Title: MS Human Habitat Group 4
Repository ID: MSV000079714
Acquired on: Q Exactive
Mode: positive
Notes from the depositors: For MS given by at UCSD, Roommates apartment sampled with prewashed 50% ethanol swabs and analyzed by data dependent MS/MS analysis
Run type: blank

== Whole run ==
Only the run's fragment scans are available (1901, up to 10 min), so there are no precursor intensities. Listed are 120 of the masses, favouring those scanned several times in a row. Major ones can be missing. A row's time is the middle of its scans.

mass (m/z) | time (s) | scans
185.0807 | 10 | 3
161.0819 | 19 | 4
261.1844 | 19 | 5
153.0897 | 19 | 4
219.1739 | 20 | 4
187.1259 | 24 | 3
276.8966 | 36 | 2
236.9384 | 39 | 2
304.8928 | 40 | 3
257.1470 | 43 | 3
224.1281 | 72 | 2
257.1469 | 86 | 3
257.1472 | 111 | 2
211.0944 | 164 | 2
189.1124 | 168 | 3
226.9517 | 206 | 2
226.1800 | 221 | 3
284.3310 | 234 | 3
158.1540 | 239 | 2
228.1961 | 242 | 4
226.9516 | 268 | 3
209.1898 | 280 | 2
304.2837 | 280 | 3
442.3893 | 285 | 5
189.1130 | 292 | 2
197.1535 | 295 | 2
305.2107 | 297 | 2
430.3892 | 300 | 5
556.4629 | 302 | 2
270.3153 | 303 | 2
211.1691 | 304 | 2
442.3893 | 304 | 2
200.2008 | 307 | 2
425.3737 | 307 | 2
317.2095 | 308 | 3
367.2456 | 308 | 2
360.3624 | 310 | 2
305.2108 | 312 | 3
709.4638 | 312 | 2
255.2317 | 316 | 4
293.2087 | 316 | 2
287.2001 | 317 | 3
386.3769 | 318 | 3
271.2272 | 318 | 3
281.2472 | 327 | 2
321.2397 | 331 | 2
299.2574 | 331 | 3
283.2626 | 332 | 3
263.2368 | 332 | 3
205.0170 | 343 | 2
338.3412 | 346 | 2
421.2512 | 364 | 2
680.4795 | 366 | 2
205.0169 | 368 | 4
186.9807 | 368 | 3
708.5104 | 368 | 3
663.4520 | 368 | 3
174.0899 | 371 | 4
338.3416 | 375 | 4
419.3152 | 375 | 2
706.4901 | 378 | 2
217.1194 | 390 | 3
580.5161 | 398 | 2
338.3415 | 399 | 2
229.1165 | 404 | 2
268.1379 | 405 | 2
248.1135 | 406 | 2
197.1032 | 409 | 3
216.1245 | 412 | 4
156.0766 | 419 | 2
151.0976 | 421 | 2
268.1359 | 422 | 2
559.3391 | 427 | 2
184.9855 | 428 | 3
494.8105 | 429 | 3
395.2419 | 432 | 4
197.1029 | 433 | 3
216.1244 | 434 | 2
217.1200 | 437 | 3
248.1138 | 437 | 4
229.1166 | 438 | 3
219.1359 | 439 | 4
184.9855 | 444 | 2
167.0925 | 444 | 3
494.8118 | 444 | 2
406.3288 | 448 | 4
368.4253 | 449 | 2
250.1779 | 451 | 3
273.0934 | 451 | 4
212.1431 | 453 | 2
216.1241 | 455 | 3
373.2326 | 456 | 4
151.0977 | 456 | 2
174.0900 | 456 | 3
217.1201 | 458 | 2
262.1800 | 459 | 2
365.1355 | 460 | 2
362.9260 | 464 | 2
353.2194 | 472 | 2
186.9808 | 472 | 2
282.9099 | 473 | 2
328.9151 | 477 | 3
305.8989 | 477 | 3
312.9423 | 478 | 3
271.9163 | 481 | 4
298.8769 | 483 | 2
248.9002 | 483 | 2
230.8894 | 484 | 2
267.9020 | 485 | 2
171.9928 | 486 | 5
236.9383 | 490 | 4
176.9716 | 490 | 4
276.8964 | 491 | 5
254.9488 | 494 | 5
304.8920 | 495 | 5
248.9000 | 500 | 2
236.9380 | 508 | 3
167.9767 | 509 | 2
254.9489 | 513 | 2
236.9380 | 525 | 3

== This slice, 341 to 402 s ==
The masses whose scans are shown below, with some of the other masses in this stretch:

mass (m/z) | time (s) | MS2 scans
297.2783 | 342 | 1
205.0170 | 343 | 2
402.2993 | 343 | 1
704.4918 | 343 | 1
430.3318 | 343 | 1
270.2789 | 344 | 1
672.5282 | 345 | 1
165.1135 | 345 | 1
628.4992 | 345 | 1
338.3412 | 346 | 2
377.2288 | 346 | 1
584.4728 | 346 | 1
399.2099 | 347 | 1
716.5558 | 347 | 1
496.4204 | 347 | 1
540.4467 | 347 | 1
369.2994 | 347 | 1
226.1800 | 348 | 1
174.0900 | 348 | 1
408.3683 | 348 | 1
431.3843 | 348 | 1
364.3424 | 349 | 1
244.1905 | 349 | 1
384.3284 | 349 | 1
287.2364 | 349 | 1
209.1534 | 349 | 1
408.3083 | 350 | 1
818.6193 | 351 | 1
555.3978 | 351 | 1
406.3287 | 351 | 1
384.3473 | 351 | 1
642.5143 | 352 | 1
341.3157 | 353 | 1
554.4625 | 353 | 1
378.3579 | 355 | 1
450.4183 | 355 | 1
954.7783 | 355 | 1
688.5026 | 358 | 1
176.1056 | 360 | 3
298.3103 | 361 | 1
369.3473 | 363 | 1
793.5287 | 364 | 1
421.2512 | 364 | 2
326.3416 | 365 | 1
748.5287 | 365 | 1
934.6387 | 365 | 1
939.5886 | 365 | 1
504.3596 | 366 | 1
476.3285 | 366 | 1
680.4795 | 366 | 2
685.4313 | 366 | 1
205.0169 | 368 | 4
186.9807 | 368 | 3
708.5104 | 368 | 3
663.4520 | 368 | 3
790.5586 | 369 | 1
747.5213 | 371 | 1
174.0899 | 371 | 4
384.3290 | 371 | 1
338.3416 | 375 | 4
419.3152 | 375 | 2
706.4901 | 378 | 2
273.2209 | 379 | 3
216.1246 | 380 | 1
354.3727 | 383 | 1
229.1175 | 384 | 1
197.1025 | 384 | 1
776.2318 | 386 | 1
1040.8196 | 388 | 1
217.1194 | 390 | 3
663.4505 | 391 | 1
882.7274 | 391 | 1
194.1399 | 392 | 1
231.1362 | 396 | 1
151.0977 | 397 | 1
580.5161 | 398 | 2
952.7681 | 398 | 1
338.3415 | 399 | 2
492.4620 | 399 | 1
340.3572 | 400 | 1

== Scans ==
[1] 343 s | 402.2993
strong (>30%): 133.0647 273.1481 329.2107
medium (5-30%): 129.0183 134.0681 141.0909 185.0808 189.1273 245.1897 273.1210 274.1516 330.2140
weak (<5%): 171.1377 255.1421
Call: Ranked ion formulas (unconfirmed): C25H40NO3+, score 0.84. The first would be C25H39NO3 as [M+H]+. Under C25H40NO3+: assigned ions: 329.2107 C21H29O3+, 273.1481 C17H21O3+, 245.1897 C17H25O+, 189.1273 C13H17O+, 171.1377 C10H19O2+, 141.0909 C8H13O2+, 133.0647 C9H9O+.

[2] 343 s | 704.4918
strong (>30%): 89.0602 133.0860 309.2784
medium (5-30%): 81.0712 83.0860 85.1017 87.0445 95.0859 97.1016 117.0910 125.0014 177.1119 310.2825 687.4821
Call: Small ions: 97.1016 C7H13+, 95.0859 C7H11+, 89.0602 C4H9O2+, 87.0445 C4H7O2+, 85.1017 C6H13+, 83.0860 C6H11+. Ranked ion formulas (unconfirmed): C37H70NO11+, score 0.31.

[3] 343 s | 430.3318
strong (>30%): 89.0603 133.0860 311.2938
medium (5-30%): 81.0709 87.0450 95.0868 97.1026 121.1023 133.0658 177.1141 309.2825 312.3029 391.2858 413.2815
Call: Composition C27H44NO3+; not identified further.

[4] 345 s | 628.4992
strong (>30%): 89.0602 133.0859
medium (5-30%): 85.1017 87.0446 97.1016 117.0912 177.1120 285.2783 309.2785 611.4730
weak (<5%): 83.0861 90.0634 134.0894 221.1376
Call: Tentatively CCCCCCCCCCCCCCOCCOCCOCCOCCOCCOCCOCCOCCOCCO or a related isomer (C32H66O10, [M+NH4]+). Confidence 0.53. Class: Organooxygen compounds.
Assigned peaks: 83.0861 = C6H11+; 85.1017 = C6H13+; 87.0446 = C4H7O2+; 89.0602 = C4H9O2+; 97.1016 = C7H13+; 117.0912 = C6H13O2+; 133.0859 = C6H13O3+; 177.1120 = C8H17O4+; 285.2783 = C18H37O2+; 309.2785 = C20H37O2+; 611.4730 = C32H67O10+ loss of NH3

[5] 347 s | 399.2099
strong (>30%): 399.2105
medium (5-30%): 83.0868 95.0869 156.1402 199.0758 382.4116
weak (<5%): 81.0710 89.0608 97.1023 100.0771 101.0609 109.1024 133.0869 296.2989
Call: Small ions: 133.0869 C6H13O3+.

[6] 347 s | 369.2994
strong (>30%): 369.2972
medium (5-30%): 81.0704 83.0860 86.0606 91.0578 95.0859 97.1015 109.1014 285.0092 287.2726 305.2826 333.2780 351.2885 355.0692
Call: Small ions: 109.1014 C8H13+, 97.1015 C7H13+, 95.0859 C7H11+, 86.0606 C4H8NO+, 83.0860 C6H11+, 81.0704 C6H9+.

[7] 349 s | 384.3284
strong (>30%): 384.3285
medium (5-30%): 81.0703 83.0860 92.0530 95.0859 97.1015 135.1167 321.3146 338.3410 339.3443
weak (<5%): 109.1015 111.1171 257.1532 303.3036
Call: Small ions: 135.1167 C10H15+, 111.1171 C8H15+, 109.1015 C8H13+, 97.1015 C7H13+, 95.0859 C7H11+, 83.0860 C6H11+, 81.0703 C6H9+.

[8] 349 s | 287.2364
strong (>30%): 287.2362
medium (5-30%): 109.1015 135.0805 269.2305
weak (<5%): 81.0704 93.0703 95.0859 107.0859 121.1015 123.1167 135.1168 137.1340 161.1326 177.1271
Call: Composition C20H31O+; not identified further.

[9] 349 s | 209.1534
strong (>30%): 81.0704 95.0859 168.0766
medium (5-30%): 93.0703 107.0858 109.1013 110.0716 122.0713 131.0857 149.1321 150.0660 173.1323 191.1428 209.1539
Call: Composition C13H21O2+; not identified further.

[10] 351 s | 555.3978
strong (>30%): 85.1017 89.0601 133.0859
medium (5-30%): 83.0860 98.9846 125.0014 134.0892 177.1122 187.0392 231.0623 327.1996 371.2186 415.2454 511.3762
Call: Likely formula C28H59O8P ([M+H]+, ion C28H60O8P+). Confidence 0.79. Class: Organic phosphoric acids and derivatives.
Possible structures for C28H59O8P [M+H]+ (probability): bis[2-(2-decoxyethoxy)ethyl] hydrogen phosphate, CCCCCCCCCCOCCOCCOP(=O)(O)OCCOCCOCCCCCCCCCC: 48%; other: 52%
Assigned peaks: 83.0860 = C6H11+; 85.1017 = C6H13+; 98.9846 = H4O4P+; 415.2454 = C18H40O8P+; 511.3762 = C26H56O7P+ loss of C2H4O

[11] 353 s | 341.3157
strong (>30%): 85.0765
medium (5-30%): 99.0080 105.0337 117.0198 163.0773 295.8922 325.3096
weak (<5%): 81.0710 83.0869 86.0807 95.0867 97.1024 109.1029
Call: Small ions: 99.0080 C4H3O3+, 85.0765 C4H9N2+. Ranked ion formulas (unconfirmed): C20H41N2O2+, score 0.17.

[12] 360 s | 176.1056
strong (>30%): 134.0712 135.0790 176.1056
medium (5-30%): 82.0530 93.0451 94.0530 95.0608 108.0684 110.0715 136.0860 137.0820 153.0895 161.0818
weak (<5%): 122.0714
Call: Small ions: 134.0712 C7H8N3+, 110.0715 C5H8N3+.

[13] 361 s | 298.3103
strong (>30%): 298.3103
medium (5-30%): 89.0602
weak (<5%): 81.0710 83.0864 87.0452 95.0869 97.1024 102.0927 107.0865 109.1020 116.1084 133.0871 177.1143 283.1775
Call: Tentative composition C19H40NO+. This spectrum alone may not be enough to confirm it.

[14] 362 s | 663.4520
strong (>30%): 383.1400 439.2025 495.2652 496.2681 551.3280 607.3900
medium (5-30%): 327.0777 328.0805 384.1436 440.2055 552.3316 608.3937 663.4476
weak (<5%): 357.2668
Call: Putatively Tris(2,4-di-tert-butylphenyl)phosphate (C42H63O4P, [M+H]+): CC(C)(C)c1ccc(OP(=O)(Oc2ccc(C(C)(C)C)cc2C(C)(C)C)Oc2ccc(C(C)(C)C)cc2C(C)(C)C)c(C(C)(C)C)c1. (Organic phosphoric acids and derivatives).
Assigned peaks: 327.0777 = C18H16O4P+; 383.1400 = C22H24O4P+; 439.2025 = C26H32O4P+; 495.2652 = C30H40O4P+; 551.3280 = C34H48O4P+; 607.3900 = C38H56O4P+ loss of C4H8

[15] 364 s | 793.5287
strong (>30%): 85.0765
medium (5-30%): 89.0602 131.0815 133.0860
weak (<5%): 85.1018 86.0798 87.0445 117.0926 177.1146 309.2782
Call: Small ions: 131.0815 C5H11N2O2+, 89.0602 C4H9O2+, 85.0765 C4H9N2+.

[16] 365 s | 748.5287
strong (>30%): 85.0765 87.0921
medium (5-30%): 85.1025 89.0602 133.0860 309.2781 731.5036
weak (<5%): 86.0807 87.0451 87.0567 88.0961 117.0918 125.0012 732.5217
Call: Small ions: 89.0602 C4H9O2+, 87.0921 C4H11N2+, 85.0765 C4H9N2+. Ranked ion formulas (unconfirmed): C45H70N3O6+, score 0.10.

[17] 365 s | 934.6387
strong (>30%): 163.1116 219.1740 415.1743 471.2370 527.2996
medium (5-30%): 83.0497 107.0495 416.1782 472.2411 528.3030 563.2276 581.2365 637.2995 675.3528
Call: Likely CC(C)(C)c1cc(CCC(=O)OCC(CO)(COC(=O)CCc2cc(C(C)(C)C)c(O)c(C(C)(C)C)c2)COC(=O)CCc2cc(C(C)(C)C)c(O)c(C(C)(C)C)c2)cc(C(C)(C)C)c1O (C56H84O10, [M+NH4]+). Confidence 0.75.
Possible structures for C56H84O10 [M+NH4]+ (probability): CC(C)(C)c1cc(CCC(=O)OCC(CO)(COC(=O)CCc2cc(C(C)(C)C)c(O)c(C(C)(C)C)c2)COC(=O)CCc2cc(C(C)(C)C)c(O)c(C(C)(C)C)c2)cc(C(C)(C)C)c1O: 75%; other: 25%
Assigned peaks: 83.0497 = C5H7O+; 107.0495 = C7H7O+ hydroxybenzyl; 163.1116 = C11H15O+; 219.1740 = C15H23O+ (*Cc1cc(C(C)(C)C)c(O)c(C(C)(C)C)c1); 415.1743 = C23H27O7+; 471.2370 = C27H35O7+; 527.2996 = C31H43O7+

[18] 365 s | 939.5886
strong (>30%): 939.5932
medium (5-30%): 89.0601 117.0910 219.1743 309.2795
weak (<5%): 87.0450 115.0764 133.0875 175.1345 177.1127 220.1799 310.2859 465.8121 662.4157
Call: Small ions: 115.0764 C6H11O2+, 89.0601 C4H9O2+, 87.0450 C4H7O2+.

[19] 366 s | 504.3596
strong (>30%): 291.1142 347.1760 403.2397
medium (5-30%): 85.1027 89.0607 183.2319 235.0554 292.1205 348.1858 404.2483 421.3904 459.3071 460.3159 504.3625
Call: Tentative composition C32H46N3O2+. This scan alone may not settle the call. Confidence 0.74.
Assigned peaks: 291.1142 = C18H15N2O2+; 347.1760 = C22H23N2O2+; 348.1858 = C22H24N2O2+•; 403.2397 = C26H31N2O2+; 404.2483 = C26H32N2O2+•; 504.3625 = C32H46N3O2+ precursor

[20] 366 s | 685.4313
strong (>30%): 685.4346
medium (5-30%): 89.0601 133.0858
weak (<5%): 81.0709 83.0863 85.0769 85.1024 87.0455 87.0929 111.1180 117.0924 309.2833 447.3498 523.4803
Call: Comes out with scan 14, and the two masses fit one molecule, C42H63O4P, as [M+H]+ there and [M+Na]+ here. Without that clue: Small ions: 89.0601 C4H9O2+, 85.0769 C4H9N2+, 83.0863 C6H11+, 81.0709 C6H9+.

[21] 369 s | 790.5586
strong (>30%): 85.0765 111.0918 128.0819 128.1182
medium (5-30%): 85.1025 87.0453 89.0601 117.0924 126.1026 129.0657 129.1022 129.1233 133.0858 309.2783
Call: Small ions: 129.0657 C5H9N2O2+, 128.1182 C6H14N3+, 128.0819 C5H10N3O+, 126.1026 C6H12N3+, 111.0918 C6H11N2+, 89.0601 C4H9O2+, 85.0765 C4H9N2+.

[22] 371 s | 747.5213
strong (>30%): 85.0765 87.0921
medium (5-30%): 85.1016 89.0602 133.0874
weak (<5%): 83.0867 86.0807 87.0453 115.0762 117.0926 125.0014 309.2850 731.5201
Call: Composition C38H76NaO12+; not identified further. This ion alone may not settle the call. Some main peaks are unassigned, so the spectrum may be mixed.

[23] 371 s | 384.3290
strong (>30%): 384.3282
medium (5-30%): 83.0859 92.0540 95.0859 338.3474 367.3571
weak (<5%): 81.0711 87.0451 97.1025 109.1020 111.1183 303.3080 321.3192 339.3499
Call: Small ions: 109.1020 C8H13+, 95.0859 C7H11+, 83.0859 C6H11+.

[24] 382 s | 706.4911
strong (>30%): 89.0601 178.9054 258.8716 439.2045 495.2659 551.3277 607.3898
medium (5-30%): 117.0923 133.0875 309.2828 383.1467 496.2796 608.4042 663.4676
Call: Small ions: 89.0601 C4H9O2+.

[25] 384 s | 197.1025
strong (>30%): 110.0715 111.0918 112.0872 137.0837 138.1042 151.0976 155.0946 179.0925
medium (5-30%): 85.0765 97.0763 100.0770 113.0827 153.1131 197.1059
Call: Likely formula C8H12N4O2 ([M+H]+, ion C8H13N4O2+). Confidence 0.84.
Possible structures for C8H12N4O2 [M+H]+ (probability): 2-acetamido-3-(1H-imidazol-5-yl)propanamide, CC(=O)NC(Cc1cnc[nH]1)C(N)=O: 9%; N-acetyl-2-amino-3-(1H-imidazol-5-yl)propanamide, CC(=O)NC(=O)C(N)Cc1cnc[nH]1: 6%; CC(=N)NC(Cc1cnc[nH]1)C(=O)O (in silico): 3%; other: 82%
Assigned peaks: 85.0765 = C4H9N2+; 97.0763 = C5H9N2+; 110.0715 = C5H8N3+ loss of C3H5NO2; 111.0918 = C6H11N2+ loss of C2H2N2O2; 112.0872 = C5H10N3+ loss of C3H3NO2; 113.0827 = C4H9N4+ loss of C4H4O2; 151.0976 = C7H11N4+ loss of CH2O2; 153.1131 = C7H13N4+ loss of CO2; 179.0925 = C8H11N4O+ loss of H2O; 197.1059 = C8H13N4O2+ precursor

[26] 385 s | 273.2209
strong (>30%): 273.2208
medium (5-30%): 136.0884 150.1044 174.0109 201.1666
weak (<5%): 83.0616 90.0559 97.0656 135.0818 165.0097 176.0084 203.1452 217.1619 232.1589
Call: Tentative composition C19H29O+. This spectrum alone may not be enough to confirm it.

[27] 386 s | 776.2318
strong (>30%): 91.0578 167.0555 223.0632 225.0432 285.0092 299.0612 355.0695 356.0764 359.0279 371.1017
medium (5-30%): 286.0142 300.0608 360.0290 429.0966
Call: Reads as siloxane background ion. Confidence 0.95.

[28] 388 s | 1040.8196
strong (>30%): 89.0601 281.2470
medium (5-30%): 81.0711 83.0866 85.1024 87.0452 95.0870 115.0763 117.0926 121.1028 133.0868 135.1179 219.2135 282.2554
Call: Small ions: 135.1179 C10H15+, 133.0868 C6H13O3+, 115.0763 C6H11O2+, 89.0601 C4H9O2+.

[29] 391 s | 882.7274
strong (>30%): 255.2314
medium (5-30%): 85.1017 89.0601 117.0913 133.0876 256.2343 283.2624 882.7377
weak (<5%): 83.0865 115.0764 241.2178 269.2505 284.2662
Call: Small ions: 117.0913 C6H13O2+, 89.0601 C4H9O2+, 85.1017 C6H13+.

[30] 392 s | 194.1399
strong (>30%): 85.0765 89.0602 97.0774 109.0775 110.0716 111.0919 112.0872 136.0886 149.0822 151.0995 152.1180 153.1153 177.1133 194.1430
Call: Mass differences fit NH3 to 177.1133, C2H7N to 149.0822. Small ions: 152.1180 C8H14N3+, 112.0872 C5H10N3+, 111.0919 C6H11N2+, 110.0716 C5H8N3+, 89.0602 C4H9O2+, 85.0765 C4H9N2+.

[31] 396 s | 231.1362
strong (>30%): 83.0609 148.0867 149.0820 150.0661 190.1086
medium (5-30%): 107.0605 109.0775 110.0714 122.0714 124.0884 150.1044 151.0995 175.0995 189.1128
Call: Tentative composition C11H15N6+. This ion alone may not settle the call. Confidence 0.87.
Assigned peaks: 83.0609 = C4H7N2+; 107.0605 = C6H7N2+; 110.0714 = C5H8N3+; 122.0714 = C6H8N3+; 148.0867 = C8H10N3+ loss of C3H5N3; 149.0820 = C7H9N4+ loss of C4H6N2; 190.1086 = C9H12N5+ loss of C2H3N

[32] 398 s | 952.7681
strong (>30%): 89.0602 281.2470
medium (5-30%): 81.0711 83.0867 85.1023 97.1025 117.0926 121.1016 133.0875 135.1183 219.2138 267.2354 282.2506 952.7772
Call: Small ions: 121.1016 C9H13+, 89.0602 C4H9O2+.

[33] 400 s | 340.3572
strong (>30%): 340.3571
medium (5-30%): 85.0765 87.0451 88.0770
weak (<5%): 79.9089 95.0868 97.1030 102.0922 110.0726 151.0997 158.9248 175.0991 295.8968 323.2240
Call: Tentative composition C22H46NO+.

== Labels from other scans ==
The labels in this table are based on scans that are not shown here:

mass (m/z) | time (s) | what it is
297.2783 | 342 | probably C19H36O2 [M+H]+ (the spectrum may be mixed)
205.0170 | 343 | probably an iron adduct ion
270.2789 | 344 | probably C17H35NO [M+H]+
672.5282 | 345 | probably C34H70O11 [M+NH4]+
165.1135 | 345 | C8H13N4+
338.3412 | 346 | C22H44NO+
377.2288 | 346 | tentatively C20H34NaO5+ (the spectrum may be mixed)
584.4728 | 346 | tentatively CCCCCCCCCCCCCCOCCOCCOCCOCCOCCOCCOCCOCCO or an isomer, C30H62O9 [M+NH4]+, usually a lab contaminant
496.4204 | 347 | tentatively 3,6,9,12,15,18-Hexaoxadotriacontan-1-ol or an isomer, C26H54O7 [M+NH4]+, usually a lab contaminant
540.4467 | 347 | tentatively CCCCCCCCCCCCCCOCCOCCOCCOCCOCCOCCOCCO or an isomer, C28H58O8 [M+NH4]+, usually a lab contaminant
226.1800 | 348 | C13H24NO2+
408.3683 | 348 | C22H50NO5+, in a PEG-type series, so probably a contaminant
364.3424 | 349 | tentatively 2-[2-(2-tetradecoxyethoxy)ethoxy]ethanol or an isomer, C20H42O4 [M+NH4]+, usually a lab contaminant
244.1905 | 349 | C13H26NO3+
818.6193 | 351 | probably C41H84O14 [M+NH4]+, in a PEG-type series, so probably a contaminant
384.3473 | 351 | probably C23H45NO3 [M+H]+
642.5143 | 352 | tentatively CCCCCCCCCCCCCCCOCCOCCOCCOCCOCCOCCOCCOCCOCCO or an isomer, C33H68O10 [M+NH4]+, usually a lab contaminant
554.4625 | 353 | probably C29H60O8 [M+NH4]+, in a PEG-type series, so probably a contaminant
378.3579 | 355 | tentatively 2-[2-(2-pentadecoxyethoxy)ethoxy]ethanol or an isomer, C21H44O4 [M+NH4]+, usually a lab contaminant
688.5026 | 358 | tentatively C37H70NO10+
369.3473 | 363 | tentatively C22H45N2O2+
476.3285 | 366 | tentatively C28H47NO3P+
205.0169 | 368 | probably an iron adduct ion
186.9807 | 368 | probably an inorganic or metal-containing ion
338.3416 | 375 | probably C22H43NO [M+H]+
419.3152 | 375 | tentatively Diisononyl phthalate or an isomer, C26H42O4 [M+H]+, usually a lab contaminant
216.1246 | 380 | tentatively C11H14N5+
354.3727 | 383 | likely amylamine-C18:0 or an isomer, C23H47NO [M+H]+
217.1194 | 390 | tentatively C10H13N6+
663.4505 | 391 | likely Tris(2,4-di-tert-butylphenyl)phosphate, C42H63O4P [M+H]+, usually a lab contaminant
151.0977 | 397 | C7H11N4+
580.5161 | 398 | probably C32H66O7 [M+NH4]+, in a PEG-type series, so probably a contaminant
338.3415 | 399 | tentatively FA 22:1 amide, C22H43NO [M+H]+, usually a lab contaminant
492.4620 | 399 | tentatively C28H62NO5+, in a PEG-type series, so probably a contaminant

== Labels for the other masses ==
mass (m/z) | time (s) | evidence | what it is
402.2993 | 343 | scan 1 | unknown
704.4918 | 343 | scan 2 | unknown
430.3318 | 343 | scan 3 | probably C27H44NO3+
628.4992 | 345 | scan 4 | tentatively CCCCCCCCCCCCCCOCCOCCOCCOCCOCCOCCOCCOCCOCCO or an isomer, C32H66O10 [M+NH4]+, usually a lab contaminant
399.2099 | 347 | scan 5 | unknown
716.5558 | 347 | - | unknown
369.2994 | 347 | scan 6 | unknown
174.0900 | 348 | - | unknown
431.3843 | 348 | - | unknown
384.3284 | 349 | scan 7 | unknown
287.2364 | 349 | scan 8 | probably C20H31O+
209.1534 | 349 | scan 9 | probably C13H21O2+
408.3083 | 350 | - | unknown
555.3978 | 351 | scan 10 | probably C28H59O8P [M+H]+
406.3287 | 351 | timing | probably [M+Na]+ of the molecule that gives 384.3473 (C23H45NO3)
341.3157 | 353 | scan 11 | unknown
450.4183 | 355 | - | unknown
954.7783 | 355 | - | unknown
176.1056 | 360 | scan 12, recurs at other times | unknown (perhaps background, or a peak's tail)
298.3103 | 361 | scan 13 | tentatively C19H40NO+
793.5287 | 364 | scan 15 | unknown
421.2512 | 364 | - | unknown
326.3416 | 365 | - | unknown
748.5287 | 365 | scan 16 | unknown
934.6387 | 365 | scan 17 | likely CC(C)(C)c1cc(CCC(=O)OCC(CO)(COC(=O)CCc2cc(C(C)(C)C)c(O)c(C(C)(C)C)c2)COC(=O)CCc2cc(C(C)(C)C)c(O)c(C(C)(C)C)c2)cc(C(C)(C)C)c1O, C56H84O10 [M+NH4]+, usually a lab contaminant
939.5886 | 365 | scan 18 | unknown
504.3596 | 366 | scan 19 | tentatively C32H46N3O2+
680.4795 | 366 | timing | probably [M+NH4]+ of the molecule that gives 663.4520 (putatively Tris(2,4-di-tert-butylphenyl)phosphate), usually a lab contaminant
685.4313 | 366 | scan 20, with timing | probably [M+Na]+ of the molecule that gives 663.4520 (putatively Tris(2,4-di-tert-butylphenyl)phosphate), usually a lab contaminant
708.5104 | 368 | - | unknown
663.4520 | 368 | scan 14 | putatively Tris(2,4-di-tert-butylphenyl)phosphate, C42H63O4P [M+H]+, usually a lab contaminant
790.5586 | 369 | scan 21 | unknown
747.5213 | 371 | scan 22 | probably C38H76NaO12+ (the spectrum may be mixed)
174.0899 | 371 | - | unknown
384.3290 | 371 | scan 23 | unknown
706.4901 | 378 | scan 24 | unknown
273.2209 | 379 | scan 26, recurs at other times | tentatively C19H29O+ (perhaps background, or a peak's tail)
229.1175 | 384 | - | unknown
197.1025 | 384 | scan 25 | probably C8H12N4O2 [M+H]+
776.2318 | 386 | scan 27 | probably a siloxane background ion
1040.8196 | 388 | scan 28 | unknown
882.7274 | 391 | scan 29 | unknown
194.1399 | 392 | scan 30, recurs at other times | unknown (perhaps background, or a peak's tail)
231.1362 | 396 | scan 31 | tentatively C11H15N6+
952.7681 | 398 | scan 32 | unknown
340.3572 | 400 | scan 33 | tentatively C22H46NO+

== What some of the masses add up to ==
- At 351 s, 2 masses probably come from one molecule, C23H45NO3: 384.3473 [M+H]+ and 406.3287 [M+Na]+.
- At 368 s, 3 masses probably come from one molecule, putatively Tris(2,4-di-tert-butylphenyl)phosphate (C42H63O4P), usually a lab contaminant: 663.4520 [M+H]+, 685.4313 [M+Na]+ and 680.4795 [M+NH4]+.